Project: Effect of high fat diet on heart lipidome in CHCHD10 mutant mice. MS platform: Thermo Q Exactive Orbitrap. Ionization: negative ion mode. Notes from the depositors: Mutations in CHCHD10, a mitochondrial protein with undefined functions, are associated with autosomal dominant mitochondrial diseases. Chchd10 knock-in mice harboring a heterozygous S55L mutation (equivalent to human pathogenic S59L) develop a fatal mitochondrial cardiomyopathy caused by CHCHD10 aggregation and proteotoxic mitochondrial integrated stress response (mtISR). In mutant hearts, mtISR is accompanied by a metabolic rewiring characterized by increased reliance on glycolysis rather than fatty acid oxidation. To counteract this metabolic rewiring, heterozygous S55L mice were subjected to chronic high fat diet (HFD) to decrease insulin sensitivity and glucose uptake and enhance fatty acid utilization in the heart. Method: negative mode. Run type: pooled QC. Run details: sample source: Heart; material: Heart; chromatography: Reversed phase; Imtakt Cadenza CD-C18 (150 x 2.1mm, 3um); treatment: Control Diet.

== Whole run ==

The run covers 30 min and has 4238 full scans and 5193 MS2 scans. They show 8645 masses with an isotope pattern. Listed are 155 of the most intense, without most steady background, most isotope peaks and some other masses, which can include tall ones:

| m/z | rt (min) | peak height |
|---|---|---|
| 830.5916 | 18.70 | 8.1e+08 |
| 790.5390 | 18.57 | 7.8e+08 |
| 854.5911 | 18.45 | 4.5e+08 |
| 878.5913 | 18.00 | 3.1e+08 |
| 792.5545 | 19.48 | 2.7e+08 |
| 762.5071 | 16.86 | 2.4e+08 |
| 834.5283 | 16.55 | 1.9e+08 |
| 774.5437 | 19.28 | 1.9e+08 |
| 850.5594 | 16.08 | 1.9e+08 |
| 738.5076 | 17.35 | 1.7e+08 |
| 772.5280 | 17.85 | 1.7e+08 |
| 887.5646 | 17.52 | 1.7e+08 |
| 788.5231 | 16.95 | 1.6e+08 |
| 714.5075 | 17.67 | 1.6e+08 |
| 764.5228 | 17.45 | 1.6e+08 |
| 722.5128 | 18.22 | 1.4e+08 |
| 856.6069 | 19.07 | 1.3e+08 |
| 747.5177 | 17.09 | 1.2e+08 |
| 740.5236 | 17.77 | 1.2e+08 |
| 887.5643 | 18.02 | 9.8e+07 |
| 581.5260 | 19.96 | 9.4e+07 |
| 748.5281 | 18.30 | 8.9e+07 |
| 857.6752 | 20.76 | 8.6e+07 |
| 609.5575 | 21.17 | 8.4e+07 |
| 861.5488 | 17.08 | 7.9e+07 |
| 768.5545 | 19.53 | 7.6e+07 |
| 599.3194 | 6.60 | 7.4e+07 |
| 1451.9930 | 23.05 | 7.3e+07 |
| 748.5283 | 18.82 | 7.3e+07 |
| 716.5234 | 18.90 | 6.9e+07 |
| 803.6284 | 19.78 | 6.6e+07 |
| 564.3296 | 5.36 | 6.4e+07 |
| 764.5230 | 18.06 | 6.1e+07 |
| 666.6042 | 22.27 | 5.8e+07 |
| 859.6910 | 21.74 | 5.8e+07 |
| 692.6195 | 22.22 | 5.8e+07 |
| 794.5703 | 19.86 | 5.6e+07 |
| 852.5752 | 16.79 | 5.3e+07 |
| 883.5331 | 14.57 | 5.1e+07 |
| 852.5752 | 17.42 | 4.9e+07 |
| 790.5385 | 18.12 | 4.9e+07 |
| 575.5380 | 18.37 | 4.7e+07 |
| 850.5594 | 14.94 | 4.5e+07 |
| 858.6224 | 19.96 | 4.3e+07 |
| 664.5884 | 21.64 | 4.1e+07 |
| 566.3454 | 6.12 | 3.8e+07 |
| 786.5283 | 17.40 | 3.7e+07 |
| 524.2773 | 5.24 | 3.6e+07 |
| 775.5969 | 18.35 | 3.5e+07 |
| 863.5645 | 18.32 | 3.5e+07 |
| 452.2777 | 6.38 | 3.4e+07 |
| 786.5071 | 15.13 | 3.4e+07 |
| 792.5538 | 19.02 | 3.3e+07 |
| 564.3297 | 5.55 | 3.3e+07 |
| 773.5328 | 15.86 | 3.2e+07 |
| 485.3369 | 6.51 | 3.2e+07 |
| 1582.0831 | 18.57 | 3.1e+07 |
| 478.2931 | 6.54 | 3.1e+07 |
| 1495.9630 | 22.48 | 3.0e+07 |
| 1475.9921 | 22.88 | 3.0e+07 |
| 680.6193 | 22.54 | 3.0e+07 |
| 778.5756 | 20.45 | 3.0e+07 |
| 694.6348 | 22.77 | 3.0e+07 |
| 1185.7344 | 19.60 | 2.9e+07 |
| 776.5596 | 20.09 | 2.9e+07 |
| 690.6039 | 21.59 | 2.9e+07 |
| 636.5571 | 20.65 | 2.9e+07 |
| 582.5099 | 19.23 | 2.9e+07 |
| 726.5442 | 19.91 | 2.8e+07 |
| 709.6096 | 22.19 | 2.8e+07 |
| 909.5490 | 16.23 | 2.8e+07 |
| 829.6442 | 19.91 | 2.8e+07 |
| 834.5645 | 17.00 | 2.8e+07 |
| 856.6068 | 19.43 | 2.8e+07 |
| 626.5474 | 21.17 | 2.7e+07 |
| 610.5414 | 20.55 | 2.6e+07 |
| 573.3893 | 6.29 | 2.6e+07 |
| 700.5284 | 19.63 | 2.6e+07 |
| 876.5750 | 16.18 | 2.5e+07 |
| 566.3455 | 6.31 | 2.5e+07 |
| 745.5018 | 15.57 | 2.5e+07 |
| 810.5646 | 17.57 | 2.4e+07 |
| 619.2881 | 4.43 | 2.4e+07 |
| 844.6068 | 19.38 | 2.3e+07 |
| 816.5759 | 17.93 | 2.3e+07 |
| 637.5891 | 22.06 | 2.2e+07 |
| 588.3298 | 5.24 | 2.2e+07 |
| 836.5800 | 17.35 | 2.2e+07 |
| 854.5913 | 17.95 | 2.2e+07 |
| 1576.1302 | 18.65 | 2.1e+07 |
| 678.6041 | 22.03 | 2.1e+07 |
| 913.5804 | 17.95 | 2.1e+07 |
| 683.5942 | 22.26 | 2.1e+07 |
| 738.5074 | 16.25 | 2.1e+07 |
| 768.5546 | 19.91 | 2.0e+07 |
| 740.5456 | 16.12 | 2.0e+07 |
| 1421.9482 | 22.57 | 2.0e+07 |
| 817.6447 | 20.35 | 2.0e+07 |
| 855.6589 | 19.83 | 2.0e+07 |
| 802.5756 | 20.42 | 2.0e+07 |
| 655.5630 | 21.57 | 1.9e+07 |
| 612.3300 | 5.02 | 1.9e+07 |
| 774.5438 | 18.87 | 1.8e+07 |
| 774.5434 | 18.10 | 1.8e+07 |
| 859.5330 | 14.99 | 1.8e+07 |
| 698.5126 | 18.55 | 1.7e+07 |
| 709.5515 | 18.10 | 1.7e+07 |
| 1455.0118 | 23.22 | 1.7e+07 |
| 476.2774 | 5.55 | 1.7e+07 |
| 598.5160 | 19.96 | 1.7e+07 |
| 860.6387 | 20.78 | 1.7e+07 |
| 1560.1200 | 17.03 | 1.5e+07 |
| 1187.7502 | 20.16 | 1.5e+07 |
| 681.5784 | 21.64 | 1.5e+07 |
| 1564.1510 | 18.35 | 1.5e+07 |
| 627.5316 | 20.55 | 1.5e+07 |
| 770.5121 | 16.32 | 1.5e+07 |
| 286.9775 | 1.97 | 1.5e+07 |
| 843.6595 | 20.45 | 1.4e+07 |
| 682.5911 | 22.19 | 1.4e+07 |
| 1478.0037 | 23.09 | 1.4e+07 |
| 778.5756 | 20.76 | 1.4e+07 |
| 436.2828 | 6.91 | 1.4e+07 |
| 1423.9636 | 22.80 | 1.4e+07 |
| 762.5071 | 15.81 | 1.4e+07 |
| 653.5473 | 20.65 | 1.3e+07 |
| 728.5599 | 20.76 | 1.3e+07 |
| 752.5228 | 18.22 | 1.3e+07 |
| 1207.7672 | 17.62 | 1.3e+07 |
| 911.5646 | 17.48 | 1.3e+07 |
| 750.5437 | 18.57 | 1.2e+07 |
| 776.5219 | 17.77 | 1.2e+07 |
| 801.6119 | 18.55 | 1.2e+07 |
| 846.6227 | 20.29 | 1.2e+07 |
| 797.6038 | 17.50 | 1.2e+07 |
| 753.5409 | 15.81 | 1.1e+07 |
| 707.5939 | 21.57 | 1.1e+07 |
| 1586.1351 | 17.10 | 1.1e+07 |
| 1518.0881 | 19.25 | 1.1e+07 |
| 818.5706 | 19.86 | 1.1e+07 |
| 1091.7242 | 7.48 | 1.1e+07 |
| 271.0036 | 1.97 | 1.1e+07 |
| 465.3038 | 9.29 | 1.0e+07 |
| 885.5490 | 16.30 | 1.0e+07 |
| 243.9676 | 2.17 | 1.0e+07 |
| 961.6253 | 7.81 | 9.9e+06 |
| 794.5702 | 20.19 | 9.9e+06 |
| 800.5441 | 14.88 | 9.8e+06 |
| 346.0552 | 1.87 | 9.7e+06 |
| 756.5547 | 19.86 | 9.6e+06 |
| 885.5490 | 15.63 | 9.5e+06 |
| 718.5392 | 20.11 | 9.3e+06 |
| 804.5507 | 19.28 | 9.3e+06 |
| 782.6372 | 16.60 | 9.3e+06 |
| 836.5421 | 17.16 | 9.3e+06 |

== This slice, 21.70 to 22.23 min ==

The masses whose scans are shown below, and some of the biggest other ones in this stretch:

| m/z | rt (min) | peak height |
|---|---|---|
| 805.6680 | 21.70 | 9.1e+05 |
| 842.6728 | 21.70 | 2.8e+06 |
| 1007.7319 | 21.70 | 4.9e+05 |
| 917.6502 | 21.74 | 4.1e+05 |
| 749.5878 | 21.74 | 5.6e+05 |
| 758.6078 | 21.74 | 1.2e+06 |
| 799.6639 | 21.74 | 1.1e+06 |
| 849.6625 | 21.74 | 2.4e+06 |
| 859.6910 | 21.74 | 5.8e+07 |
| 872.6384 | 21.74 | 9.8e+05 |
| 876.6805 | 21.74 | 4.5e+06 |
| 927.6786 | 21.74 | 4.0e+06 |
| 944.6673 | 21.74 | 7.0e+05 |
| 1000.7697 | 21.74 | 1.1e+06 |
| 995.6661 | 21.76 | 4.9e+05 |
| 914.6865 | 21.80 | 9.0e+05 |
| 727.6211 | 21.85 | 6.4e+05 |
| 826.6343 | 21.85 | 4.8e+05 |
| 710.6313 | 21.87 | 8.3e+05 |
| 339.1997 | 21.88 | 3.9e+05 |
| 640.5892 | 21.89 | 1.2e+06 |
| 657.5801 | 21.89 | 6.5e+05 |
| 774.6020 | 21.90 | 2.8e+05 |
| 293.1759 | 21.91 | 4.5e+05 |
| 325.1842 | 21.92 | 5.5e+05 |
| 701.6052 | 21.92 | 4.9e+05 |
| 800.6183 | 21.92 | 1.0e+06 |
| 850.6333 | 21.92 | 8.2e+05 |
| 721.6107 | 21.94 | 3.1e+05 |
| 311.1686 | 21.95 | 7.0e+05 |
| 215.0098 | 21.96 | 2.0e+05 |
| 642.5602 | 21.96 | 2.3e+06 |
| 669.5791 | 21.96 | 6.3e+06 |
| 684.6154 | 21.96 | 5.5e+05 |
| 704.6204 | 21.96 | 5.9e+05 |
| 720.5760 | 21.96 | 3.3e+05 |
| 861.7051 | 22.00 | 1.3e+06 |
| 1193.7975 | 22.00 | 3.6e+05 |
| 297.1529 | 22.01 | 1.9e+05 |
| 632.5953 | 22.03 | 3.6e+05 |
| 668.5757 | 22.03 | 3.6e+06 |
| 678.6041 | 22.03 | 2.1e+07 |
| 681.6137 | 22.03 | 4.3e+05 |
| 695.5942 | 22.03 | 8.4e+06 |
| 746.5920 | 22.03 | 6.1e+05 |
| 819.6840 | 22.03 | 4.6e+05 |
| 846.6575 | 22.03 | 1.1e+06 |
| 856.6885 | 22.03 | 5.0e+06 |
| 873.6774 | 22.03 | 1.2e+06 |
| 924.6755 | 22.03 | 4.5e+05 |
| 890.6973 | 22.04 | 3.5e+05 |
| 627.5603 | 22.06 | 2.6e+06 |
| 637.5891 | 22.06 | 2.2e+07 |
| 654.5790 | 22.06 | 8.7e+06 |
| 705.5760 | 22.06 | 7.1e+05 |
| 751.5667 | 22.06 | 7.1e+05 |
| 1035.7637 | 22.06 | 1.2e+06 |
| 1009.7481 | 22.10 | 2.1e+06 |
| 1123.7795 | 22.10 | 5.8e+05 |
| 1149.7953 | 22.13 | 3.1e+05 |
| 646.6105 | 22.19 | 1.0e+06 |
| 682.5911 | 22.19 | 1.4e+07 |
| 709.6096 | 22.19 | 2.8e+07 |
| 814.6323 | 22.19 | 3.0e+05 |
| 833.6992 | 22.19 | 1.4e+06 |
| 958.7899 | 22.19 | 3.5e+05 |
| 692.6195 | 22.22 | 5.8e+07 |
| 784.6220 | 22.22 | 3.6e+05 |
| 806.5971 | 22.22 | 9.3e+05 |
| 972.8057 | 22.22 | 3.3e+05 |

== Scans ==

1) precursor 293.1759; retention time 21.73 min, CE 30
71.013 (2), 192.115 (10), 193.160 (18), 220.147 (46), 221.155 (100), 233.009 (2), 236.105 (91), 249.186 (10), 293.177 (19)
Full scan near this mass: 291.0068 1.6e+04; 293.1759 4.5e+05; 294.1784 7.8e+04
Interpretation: [M-H]- of C17H26O4; probably CC(C)(C)C1=CC(O)(CCC(=O)O)C=C(C(C)(C)C)C1=O or a near isomer.
Chance of each structure for C17H26O4 [M-H]-: 46% CC(C)(C)C1=CC(O)(CCC(=O)O)C=C(C(C)(C)C)C1=O | 54% not listed
Fragment ions: 193.160: C13H21O- | 220.147: C14H20O2-• | 221.155: C14H21O2- (C3H4O2 lost) | 236.105: C13H16O4-• | 249.186: C16H25O2- (CO2 lost) | 293.177: C17H25O4- precursor

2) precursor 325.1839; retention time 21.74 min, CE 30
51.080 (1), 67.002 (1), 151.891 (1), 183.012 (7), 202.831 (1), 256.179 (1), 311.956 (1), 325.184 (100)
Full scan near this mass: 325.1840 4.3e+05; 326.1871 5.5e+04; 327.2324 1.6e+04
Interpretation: Tentative composition C18H29O3S-.
Fragment ions: 183.012: C8H7O3S- | 325.184: C18H29O3S- precursor

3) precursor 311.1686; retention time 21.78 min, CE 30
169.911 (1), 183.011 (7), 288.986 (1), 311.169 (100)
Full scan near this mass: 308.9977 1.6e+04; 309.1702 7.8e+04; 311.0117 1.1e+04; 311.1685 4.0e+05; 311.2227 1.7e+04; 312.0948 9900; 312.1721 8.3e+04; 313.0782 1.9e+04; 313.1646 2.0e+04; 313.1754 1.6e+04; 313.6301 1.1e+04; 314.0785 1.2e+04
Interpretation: Likely formula C17H28O3S ([M-H]-, ion C17H27O3S-).
Chance of each structure for C17H28O3S [M-H]-: 23% C11-LAS, CCCCCCC(CCCC)c1ccc(S(=O)(=O)O)cc1 | 9% 4-undecan-3-ylbenzenesulfonic acid, CCCCCCCCC(CC)c1ccc(S(=O)(=O)O)cc1 | 4% 4-undecylbenzenesulfonic acid, CCCCCCCCCCCc1ccc(S(=O)(=O)O)cc1 | 64% not listed
Fragment ions: 183.011: C8H7O3S- | 311.169: C17H27O3S- precursor

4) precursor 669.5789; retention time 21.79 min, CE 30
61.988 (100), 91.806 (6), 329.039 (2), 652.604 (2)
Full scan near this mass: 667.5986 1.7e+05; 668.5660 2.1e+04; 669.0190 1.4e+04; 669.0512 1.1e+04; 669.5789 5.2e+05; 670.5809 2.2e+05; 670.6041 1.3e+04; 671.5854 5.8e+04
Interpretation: Tentative composition C39H77N2O6-. Another ion of the same compound would help confirm this.

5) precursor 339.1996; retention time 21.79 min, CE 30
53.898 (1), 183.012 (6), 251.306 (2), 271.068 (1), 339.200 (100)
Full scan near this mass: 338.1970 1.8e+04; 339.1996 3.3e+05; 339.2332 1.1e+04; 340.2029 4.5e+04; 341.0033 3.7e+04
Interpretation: Tentative composition C19H31O3S-. This scan alone may not settle the call.
Fragment ions: 183.012: C8H7O3S- | 339.200: C19H31O3S- precursor

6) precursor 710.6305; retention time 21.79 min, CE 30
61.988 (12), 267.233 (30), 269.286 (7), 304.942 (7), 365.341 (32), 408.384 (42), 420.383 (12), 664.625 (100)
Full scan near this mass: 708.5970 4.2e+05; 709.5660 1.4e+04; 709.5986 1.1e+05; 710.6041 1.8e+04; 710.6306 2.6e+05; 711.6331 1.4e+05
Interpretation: The ion is C43H84NO6-.
Fragment ions: 267.233: C17H31O2- | 365.341: C24H45O2- | 408.384: C26H50NO2- | 420.383: C27H50NO2- | 664.625: C42H82NO4- (CH2O2 lost)

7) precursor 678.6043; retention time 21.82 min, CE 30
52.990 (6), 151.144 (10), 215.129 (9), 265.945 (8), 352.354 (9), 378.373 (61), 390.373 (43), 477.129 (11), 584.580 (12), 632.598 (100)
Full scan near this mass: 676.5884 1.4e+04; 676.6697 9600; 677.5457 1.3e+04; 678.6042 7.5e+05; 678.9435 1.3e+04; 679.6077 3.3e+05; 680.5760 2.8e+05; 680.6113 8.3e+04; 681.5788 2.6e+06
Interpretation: The ion is C42H80NO5-.
Fragment ions: 215.129: C11H19O4- | 378.373: C25H48NO- | 390.373: C26H48NO- | 632.598: C41H78NO3- (CH2O2 lost)

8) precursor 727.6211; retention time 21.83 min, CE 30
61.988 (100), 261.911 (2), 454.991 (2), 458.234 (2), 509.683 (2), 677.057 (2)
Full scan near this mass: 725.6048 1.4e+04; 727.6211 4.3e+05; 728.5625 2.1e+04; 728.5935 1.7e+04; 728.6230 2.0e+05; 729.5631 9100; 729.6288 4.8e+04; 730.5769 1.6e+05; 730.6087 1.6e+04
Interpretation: Tentative formulas, best first: C42H83N2O7-, score 0.27.

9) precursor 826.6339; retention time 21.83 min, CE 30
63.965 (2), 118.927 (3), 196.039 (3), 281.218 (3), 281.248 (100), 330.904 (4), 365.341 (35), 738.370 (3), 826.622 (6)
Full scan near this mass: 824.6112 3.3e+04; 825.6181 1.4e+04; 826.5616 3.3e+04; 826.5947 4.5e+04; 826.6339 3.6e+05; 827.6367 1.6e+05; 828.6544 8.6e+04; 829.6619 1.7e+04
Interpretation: The fragments point to phosphatidylethanolamine: PE 18:1_24:1, C47H90NO8P, [M-H]-. Chain lengths come from the fragments; sn-positions and double-bond positions are open.
Fragment ions: 281.248: C18H33O2- | 365.341: C24H45O2-

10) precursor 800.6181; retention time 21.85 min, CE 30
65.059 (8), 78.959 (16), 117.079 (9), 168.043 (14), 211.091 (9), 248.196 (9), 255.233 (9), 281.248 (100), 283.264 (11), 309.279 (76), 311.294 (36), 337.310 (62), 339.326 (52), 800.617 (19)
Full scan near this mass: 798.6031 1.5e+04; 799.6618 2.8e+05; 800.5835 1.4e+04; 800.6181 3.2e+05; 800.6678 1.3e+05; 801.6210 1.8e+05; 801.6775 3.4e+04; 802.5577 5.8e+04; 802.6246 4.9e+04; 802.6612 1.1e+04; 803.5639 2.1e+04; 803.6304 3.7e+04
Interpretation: Likely formula C45H88NO8P ([M-H]-, ion C45H87NO8P-). Class: Glycerophospholipids.
Fragment ions: 78.959: O3P- | 168.043: C4H11NO4P- | 255.233: C16H31O2- | 281.248: C18H33O2- | 283.264: C18H35O2- | 309.279: C20H37O2- | 337.310: C22H41O2- | 339.326: C22H43O2- | 800.617: C45H87NO8P- precursor

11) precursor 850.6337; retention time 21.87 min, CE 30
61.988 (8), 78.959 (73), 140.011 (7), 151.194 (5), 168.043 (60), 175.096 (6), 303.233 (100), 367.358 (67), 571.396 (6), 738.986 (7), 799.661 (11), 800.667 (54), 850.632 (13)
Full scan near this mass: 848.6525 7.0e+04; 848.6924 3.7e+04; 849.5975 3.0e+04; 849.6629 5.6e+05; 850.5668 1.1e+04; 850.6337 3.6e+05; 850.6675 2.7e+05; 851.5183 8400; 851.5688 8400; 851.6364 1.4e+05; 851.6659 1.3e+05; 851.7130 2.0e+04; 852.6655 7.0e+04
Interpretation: phosphatidylethanolamine; PE 20:4_24:0; C49H90NO8P; [M-H]-.
Fragment ions: 78.959: O3P- | 140.011: C2H7NO4P- | 168.043: C4H11NO4P- | 303.233: C20H31O2- | 367.358: C24H47O2- | 850.632: C49H89NO8P- precursor

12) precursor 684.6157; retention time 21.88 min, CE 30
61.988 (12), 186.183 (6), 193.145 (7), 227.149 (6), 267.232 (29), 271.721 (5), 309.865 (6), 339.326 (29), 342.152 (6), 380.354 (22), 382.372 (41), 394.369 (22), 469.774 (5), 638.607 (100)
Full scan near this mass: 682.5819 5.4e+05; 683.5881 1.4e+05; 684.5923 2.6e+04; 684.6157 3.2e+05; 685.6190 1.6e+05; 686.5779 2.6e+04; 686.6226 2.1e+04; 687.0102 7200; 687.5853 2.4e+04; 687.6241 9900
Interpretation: The ion is C41H82NO6-.
Fragment ions: 193.145: C9H21O4- | 267.232: C17H31O2- | 339.326: C22H43O2- | 380.354: C24H46NO2- | 394.369: C25H48NO2- | 638.607: C40H80NO4- (CH2O2 lost)

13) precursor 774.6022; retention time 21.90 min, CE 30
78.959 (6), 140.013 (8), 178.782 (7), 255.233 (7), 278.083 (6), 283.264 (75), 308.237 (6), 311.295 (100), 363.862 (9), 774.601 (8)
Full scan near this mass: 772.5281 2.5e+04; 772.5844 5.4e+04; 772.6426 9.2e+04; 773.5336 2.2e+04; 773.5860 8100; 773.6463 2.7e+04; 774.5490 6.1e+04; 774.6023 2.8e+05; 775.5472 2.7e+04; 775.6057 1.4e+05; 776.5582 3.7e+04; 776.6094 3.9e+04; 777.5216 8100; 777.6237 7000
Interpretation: [M-H]- of PE 18:0_20:0, C43H86NO8P (rule-based lipid annotation).
Fragment ions: 78.959: O3P- | 255.233: C16H31O2- | 283.264: C18H35O2- | 308.237: C15H35NO3P- | 311.295: C20H39O2- | 774.601: C43H85NO8P- precursor

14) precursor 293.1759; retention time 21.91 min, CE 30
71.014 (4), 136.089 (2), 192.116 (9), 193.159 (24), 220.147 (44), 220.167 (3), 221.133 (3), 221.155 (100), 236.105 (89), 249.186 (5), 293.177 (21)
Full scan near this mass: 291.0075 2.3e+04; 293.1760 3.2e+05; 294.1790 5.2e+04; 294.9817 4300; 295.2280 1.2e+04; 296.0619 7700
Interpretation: [M-H]- of C17H26O4; probably CC(C)(C)C1=CC(O)(CCC(=O)O)C=C(C(C)(C)C)C1=O or a near isomer.
Chance of each structure for C17H26O4 [M-H]-: 46% CC(C)(C)C1=CC(O)(CCC(=O)O)C=C(C(C)(C)C)C1=O | 54% not listed
Fragment ions: 193.159: C13H21O- | 220.147: C14H20O2-• | 221.155: C14H21O2- (C3H4O2 lost) | 236.105: C13H16O4-• | 249.186: C16H25O2- (CO2 lost) | 293.177: C17H25O4- precursor

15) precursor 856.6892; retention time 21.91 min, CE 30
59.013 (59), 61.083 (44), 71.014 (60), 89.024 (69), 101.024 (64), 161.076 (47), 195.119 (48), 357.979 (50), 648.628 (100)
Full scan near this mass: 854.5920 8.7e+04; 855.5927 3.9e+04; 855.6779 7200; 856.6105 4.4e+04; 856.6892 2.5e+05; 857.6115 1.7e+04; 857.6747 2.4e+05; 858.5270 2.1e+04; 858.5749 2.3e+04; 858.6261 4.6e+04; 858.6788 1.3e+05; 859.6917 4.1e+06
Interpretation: Tentative composition C49H94NO10-.
Fragment ions: 59.013: C2H3O2- | 71.014: C3H3O2- | 89.024: C3H5O3- | 101.024: C4H5O3- | 648.628: C42H82NO3-

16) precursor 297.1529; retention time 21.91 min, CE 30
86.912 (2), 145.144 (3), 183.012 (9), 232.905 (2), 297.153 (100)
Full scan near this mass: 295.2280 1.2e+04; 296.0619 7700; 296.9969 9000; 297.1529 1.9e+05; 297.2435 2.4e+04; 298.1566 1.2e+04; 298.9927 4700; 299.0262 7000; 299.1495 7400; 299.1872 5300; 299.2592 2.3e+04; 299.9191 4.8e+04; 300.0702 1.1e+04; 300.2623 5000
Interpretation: Tentative composition C16H25O3S-.
Chance of each structure for C16H26O3S [M-H]-: 11% 4-decan-3-ylbenzenesulfonic acid, CCCCCCCC(CC)c1ccc(S(=O)(=O)O)cc1 | 89% not listed
Fragment ions: 183.012: C8H7O3S- | 297.153: C16H25O3S- precursor

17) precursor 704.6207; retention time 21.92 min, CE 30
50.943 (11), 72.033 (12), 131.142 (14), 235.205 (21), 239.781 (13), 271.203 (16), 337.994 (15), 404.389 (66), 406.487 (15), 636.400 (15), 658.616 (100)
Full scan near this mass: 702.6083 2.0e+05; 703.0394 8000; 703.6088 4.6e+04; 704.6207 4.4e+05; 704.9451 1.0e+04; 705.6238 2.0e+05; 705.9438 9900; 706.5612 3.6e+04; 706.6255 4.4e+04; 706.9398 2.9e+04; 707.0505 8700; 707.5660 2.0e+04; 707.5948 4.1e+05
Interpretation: Neutral losses: CH2O2 to 658.616. Tentative formulas, best first: C44H82NO5-, score 0.80. Under C44H82NO5-: peaks explained: 658.616 C43H80NO3-, 404.389 C27H50NO-.

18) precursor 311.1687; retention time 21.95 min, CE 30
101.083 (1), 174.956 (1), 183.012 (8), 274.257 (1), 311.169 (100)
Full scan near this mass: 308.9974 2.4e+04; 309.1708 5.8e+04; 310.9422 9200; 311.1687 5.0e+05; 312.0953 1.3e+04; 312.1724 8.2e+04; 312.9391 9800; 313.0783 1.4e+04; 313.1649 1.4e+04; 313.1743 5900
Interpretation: Likely formula C17H28O3S ([M-H]-, ion C17H27O3S-).
Fragment ions: 183.012: C8H7O3S- | 311.169: C17H27O3S- precursor

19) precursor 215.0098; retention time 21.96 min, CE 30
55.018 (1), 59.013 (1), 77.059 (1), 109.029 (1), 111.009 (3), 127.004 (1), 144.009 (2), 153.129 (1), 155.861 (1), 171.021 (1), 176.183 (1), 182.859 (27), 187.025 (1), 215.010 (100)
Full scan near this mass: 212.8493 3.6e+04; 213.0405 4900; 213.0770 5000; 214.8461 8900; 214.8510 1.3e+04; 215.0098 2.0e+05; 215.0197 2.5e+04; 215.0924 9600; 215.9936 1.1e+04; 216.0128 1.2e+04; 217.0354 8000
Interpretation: Tentative composition C10H3N2O4-.

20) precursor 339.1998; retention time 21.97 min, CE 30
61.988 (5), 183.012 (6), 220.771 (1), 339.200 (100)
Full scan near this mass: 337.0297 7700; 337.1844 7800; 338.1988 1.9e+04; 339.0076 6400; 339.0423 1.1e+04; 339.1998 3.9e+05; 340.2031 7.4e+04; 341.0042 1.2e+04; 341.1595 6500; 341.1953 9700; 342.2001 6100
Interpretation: Tentative composition C19H31O3S-. This scan alone may not settle the call.
Fragment ions: 183.012: C8H7O3S- | 339.200: C19H31O3S- precursor

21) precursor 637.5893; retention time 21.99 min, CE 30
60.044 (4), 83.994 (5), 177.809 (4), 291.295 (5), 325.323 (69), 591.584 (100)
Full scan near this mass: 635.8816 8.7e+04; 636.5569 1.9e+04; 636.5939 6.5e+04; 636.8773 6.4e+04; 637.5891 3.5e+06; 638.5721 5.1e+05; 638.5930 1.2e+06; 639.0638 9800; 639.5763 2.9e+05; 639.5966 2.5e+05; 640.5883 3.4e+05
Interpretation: The ion is C39H77N2O4-.
Fragment ions: 325.323: C20H41N2O- | 591.584: C38H75N2O2- (CH2O2 lost)

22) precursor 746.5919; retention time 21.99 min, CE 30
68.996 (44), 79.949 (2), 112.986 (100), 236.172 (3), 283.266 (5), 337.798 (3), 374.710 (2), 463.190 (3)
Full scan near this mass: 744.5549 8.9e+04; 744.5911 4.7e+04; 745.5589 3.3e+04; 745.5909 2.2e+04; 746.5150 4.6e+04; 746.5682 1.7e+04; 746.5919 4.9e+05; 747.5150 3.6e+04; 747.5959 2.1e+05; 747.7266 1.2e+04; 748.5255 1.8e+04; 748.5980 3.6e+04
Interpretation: Elutes with scan 7, and the two masses fit one molecule, C41H79NO3, as [M+HCOO]- there and [M+HCOO+HCOONa]- here. So this ion is probably C43H81NNaO7-.
Fragment ions: 68.996: CH2NaO2- | 112.986: C2H2NaO4-

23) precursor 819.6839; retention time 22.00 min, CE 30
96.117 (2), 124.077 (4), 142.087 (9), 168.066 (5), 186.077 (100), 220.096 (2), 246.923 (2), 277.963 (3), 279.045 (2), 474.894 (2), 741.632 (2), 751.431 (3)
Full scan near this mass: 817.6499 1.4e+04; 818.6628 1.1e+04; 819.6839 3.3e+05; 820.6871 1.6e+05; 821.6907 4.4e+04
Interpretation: No annotation.

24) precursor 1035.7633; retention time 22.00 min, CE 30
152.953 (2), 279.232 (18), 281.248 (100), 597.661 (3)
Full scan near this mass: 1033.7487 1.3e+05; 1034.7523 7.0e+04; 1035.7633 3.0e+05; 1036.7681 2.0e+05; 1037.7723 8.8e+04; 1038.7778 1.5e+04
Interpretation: Likely formula C60H109O11P ([M-H]-, ion C60H108O11P-).
Chance of each structure for C60H109O11P [M-H]-: 22% CCCCCC=CCC=CCCCCCCCC(=O)OC(COC(=O)CCCCCCCC=CCCCCCCCC)COP(=O)(O)OCC(CO)OC(=O)CCCCCCCC=CCCCCCCCC | 11% CCCCCC=CCC=CCCCCCCCC(=O)OCC(COP(=O)(O)OCC(CO)OC(=O)CCCCCCCC=CCCCCCCCC)OC(=O)CCCCCCCC=CCCCCCCCC | 4% CCCC=CCC=CCCCCCCCC(=O)OC(CO)COP(=O)(O)OCC(COC(=O)CCCCCCCC=CCCCCCCCC)OC(=O)CCCCCCCCCC=CCCCCCCCC | 3% CCCCC=CCCCCCCCC(=O)OC(CO)COP(=O)(O)OCC(COC(=O)CCCCCCCC=CCCCCCCCC)OC(=O)CCCCCCCCCCCC=CCC=CCCCCC | 60% not listed
Fragment ions: 281.248: C18H33O2-

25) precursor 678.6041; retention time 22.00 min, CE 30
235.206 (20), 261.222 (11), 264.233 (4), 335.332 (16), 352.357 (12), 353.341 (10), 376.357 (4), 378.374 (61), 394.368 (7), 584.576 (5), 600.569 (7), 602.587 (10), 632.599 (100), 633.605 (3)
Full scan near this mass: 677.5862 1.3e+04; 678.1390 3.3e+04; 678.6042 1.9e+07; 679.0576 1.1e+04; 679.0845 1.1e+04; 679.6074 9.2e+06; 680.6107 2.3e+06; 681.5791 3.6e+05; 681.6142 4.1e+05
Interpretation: The ion is C42H80NO5-.
Fragment ions: 235.206: C16H27O- | 261.222: C18H29O- | 264.233: C17H30NO- | 335.332: C23H43O- | 352.357: C23H46NO- | 353.341: C23H45O2- | 378.374: C25H48NO- | 394.368: C25H48NO2- | 584.576: C40H74NO- (C2H6O4 lost) | 602.587: C40H76NO2- (C2H4O3 lost) | 632.599: C41H78NO3- (CH2O2 lost)

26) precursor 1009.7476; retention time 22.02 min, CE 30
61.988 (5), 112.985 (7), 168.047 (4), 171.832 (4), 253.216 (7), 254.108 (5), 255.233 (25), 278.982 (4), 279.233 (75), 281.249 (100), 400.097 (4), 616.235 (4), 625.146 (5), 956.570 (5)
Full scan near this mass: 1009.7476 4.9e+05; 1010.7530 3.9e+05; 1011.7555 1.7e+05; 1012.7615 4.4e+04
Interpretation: Likely formula C58H107O11P ([M-H]-, ion C58H106O11P-).
Fragment ions: 253.216: C16H29O2- | 255.233: C16H31O2- | 279.233: C18H31O2- | 281.249: C18H33O2-

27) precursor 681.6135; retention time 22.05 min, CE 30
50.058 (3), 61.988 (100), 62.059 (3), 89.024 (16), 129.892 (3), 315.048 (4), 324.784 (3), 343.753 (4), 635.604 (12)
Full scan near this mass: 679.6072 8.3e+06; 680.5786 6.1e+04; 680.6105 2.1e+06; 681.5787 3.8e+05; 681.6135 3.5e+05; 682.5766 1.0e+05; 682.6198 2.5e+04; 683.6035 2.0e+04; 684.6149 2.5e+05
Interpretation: Tentative formulas, best first: C41H81N2O5-, score 0.29. The spectrum may be mixed.

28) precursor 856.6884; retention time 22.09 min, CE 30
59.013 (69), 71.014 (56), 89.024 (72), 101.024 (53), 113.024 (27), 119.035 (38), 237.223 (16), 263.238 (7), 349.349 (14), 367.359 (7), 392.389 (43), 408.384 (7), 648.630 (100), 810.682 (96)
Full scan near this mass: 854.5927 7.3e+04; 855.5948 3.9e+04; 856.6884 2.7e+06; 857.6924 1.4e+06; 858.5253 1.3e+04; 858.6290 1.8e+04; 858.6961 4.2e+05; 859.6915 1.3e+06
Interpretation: The ion is C49H94NO10-.
Fragment ions: 59.013: C2H3O2- | 71.014: C3H3O2- | 89.024: C3H5O3- | 101.024: C4H5O3- | 113.024: C5H5O3- | 119.035: C4H7O4- | 237.223: C16H29O- | 263.238: C18H31O- | 367.359: C24H47O2- | 392.389: C26H50NO- | 408.384: C26H50NO2- | 648.630: C42H82NO3- | 810.682: C48H92NO8- (CH2O2 lost)

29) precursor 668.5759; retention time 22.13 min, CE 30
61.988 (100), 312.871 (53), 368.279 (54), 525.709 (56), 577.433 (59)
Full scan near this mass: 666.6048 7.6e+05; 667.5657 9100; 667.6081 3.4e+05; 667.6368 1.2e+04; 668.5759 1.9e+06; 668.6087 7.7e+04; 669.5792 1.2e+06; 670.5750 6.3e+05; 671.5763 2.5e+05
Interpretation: This mass peaks at the same time as that of scan 7, and the two masses fit one molecule, C41H79NO3, as [M+HCOO]- there and [M+Cl]- here. Without that clue: Reads as inorganic or metal-containing ion.

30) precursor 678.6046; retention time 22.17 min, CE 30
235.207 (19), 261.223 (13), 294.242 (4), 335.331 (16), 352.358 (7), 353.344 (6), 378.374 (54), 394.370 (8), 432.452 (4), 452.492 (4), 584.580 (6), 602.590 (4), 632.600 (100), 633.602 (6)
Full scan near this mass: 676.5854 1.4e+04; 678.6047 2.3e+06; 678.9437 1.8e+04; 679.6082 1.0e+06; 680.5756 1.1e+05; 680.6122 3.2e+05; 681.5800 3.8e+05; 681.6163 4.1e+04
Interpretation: The ion is C42H80NO5-.
Fragment ions: 235.207: C16H27O- | 261.223: C18H29O- | 335.331: C23H43O- | 352.358: C23H46NO- | 378.374: C25H48NO- | 394.370: C25H48NO2- | 632.600: C41H78NO3- (CH2O2 lost)

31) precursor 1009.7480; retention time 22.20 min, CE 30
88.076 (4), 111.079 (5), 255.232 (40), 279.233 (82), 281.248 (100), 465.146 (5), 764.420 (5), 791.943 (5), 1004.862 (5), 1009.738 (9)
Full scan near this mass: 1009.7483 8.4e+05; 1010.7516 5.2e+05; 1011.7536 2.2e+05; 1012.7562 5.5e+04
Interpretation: Likely formula C58H107O11P ([M-H]-, ion C58H106O11P-). Class: Glycerophospholipids.
Fragment ions: 255.232: C16H31O2- | 279.233: C18H31O2- | 281.248: C18H33O2- | 1009.738: C58H106O11P- precursor

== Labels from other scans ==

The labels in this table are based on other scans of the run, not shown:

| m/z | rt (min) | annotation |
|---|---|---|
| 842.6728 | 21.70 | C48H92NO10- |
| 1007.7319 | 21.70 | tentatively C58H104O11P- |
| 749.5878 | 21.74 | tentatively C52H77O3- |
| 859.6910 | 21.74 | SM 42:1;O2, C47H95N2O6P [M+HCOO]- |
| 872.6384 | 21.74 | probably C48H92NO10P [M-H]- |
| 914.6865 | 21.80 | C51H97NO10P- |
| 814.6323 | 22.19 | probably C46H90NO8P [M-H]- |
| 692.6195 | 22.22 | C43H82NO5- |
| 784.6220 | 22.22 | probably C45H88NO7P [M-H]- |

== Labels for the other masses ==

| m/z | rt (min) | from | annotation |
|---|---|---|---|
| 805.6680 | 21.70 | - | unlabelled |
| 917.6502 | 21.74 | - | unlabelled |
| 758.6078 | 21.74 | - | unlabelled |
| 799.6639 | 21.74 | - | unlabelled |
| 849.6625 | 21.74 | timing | probably [M+Cl]- of the molecule that gives 859.6910 (SM 42:1;O2) |
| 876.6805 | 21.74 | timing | probably [M+NO3]- of the molecule that gives 859.6910 (SM 42:1;O2) |
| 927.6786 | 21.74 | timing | probably [M+HCOO+HCOONa]- of the molecule that gives 859.6910 (SM 42:1;O2) |
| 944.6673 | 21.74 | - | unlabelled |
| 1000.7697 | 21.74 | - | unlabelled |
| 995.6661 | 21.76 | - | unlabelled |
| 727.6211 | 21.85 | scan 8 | unlabelled |
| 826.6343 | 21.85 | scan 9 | PE 18:1_24:1, C47H90NO8P [M-H]- |
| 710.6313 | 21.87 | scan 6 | C43H84NO6- |
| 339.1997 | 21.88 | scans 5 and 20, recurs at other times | tentatively C19H31O3S- (perhaps background, or a peak's tail) |
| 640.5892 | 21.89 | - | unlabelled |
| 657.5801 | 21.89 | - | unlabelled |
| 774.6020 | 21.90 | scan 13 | PE 18:0_20:0, C43H86NO8P [M-H]- |
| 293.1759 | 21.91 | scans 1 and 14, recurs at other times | likely CC(C)(C)C1=CC(O)(CCC(=O)O)C=C(C(C)(C)C)C1=O or an isomer, C17H26O4 [M-H]-, usually a lab contaminant (perhaps background, or a peak's tail) |
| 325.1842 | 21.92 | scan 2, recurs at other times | tentatively C18H29O3S- (perhaps background, or a peak's tail) |
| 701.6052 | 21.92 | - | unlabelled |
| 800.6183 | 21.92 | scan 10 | probably C45H88NO8P [M-H]- |
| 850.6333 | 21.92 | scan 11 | PE 20:4_24:0, C49H90NO8P [M-H]- |
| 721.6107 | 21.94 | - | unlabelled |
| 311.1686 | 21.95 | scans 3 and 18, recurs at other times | probably C17H28O3S [M-H]- (perhaps background, or a peak's tail) |
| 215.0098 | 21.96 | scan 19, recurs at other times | tentatively C10H3N2O4- (perhaps background, or a peak's tail) |
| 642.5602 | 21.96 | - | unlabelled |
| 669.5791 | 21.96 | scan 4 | tentatively C39H77N2O6- |
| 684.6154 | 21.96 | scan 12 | C41H82NO6- |
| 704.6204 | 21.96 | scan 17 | unlabelled |
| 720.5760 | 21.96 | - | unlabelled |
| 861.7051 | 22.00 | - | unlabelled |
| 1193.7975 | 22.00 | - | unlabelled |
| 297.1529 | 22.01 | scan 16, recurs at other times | tentatively C16H25O3S- (perhaps background, or a peak's tail) |
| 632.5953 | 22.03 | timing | probably an in-source fragment of the molecule that gives 678.6041 (C41H79NO3) |
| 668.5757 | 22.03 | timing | probably [M+Cl]- of the molecule that gives 678.6041 (C41H79NO3) |
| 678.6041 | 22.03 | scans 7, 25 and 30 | C42H80NO5-, which with 668.5757, 695.5942, 746.5920 and 632.5953 fits [M+HCOO]- of C41H79NO3 |
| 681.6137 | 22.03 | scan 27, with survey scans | probably an isotope peak of 678.6041 |
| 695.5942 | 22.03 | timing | probably [M+NO3]- of the molecule that gives 678.6041 (C41H79NO3) |
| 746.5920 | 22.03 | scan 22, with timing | probably [M+HCOO+HCOONa]- of the molecule that gives 678.6041 (C41H79NO3) |
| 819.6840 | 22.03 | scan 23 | unlabelled |
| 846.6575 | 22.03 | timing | probably [M+Cl]- of the molecule that gives 856.6885 (tentatively C48H93NO8) |
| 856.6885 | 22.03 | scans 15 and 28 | tentatively C49H94NO10-, which with 846.6575, 873.6774 and 924.6755 fits [M+HCOO]- of C48H93NO8 |
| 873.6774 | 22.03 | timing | probably [M+NO3]- of the molecule that gives 856.6885 (tentatively C48H93NO8) |
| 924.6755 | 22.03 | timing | probably [M+HCOO+HCOONa]- of the molecule that gives 856.6885 (tentatively C48H93NO8) |
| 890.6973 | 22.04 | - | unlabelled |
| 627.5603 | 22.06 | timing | probably [M+Cl]- of the molecule that gives 637.5891 (C38H76N2O2) |
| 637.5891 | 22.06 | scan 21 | C39H77N2O4-, which with 627.5603, 654.5790 and 705.5760 fits [M+HCOO]- of C38H76N2O2 |
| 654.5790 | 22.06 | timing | probably [M+NO3]- of the molecule that gives 637.5891 (C38H76N2O2) |
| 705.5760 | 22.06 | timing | probably [M+HCOO+HCOONa]- of the molecule that gives 637.5891 (C38H76N2O2) |
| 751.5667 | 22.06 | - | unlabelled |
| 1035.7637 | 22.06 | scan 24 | probably C60H109O11P [M-H]- |
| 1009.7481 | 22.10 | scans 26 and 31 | probably C58H107O11P [M-H]- |
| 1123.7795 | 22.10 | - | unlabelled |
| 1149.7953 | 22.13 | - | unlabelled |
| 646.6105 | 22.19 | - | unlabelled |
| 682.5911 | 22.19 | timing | probably [M+Cl]- of the molecule that gives 692.6195 (C42H81NO3) |
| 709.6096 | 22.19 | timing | probably [M+NO3]- of the molecule that gives 692.6195 (C42H81NO3) |
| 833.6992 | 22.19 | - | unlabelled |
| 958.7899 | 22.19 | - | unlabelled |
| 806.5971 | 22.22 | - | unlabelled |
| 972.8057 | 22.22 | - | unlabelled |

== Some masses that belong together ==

- At 21.74 min, 4 masses probably come from one molecule, SM 42:1;O2 (C47H95N2O6P): 859.6910 [M+HCOO]-, 849.6625 [M+Cl]-, 876.6805 [M+NO3]- and 927.6786 [M+HCOO+HCOONa]-.
- At 22.03 min, 5 masses probably come from one molecule, C41H79NO3: 678.6041 [M+HCOO]-, 668.5757 [M+Cl]-, 695.5942 [M+NO3]-, 746.5920 [M+HCOO+HCOONa]- and 632.5953 fragment.
- At 22.03 min, 4 masses probably come from one molecule, C48H93NO8: 856.6885 [M+HCOO]-, 846.6575 [M+Cl]-, 873.6774 [M+NO3]- and 924.6755 [M+HCOO+HCOONa]-.
- At 22.06 min, 4 masses probably come from one molecule, C38H76N2O2: 637.5891 [M+HCOO]-, 627.5603 [M+Cl]-, 654.5790 [M+NO3]- and 705.5760 [M+HCOO+HCOONa]-.
- At 22.22 min, 3 masses probably come from one molecule, C42H81NO3: 692.6195 [M+HCOO]-, 682.5911 [M+Cl]- and 709.6096 [M+NO3]-.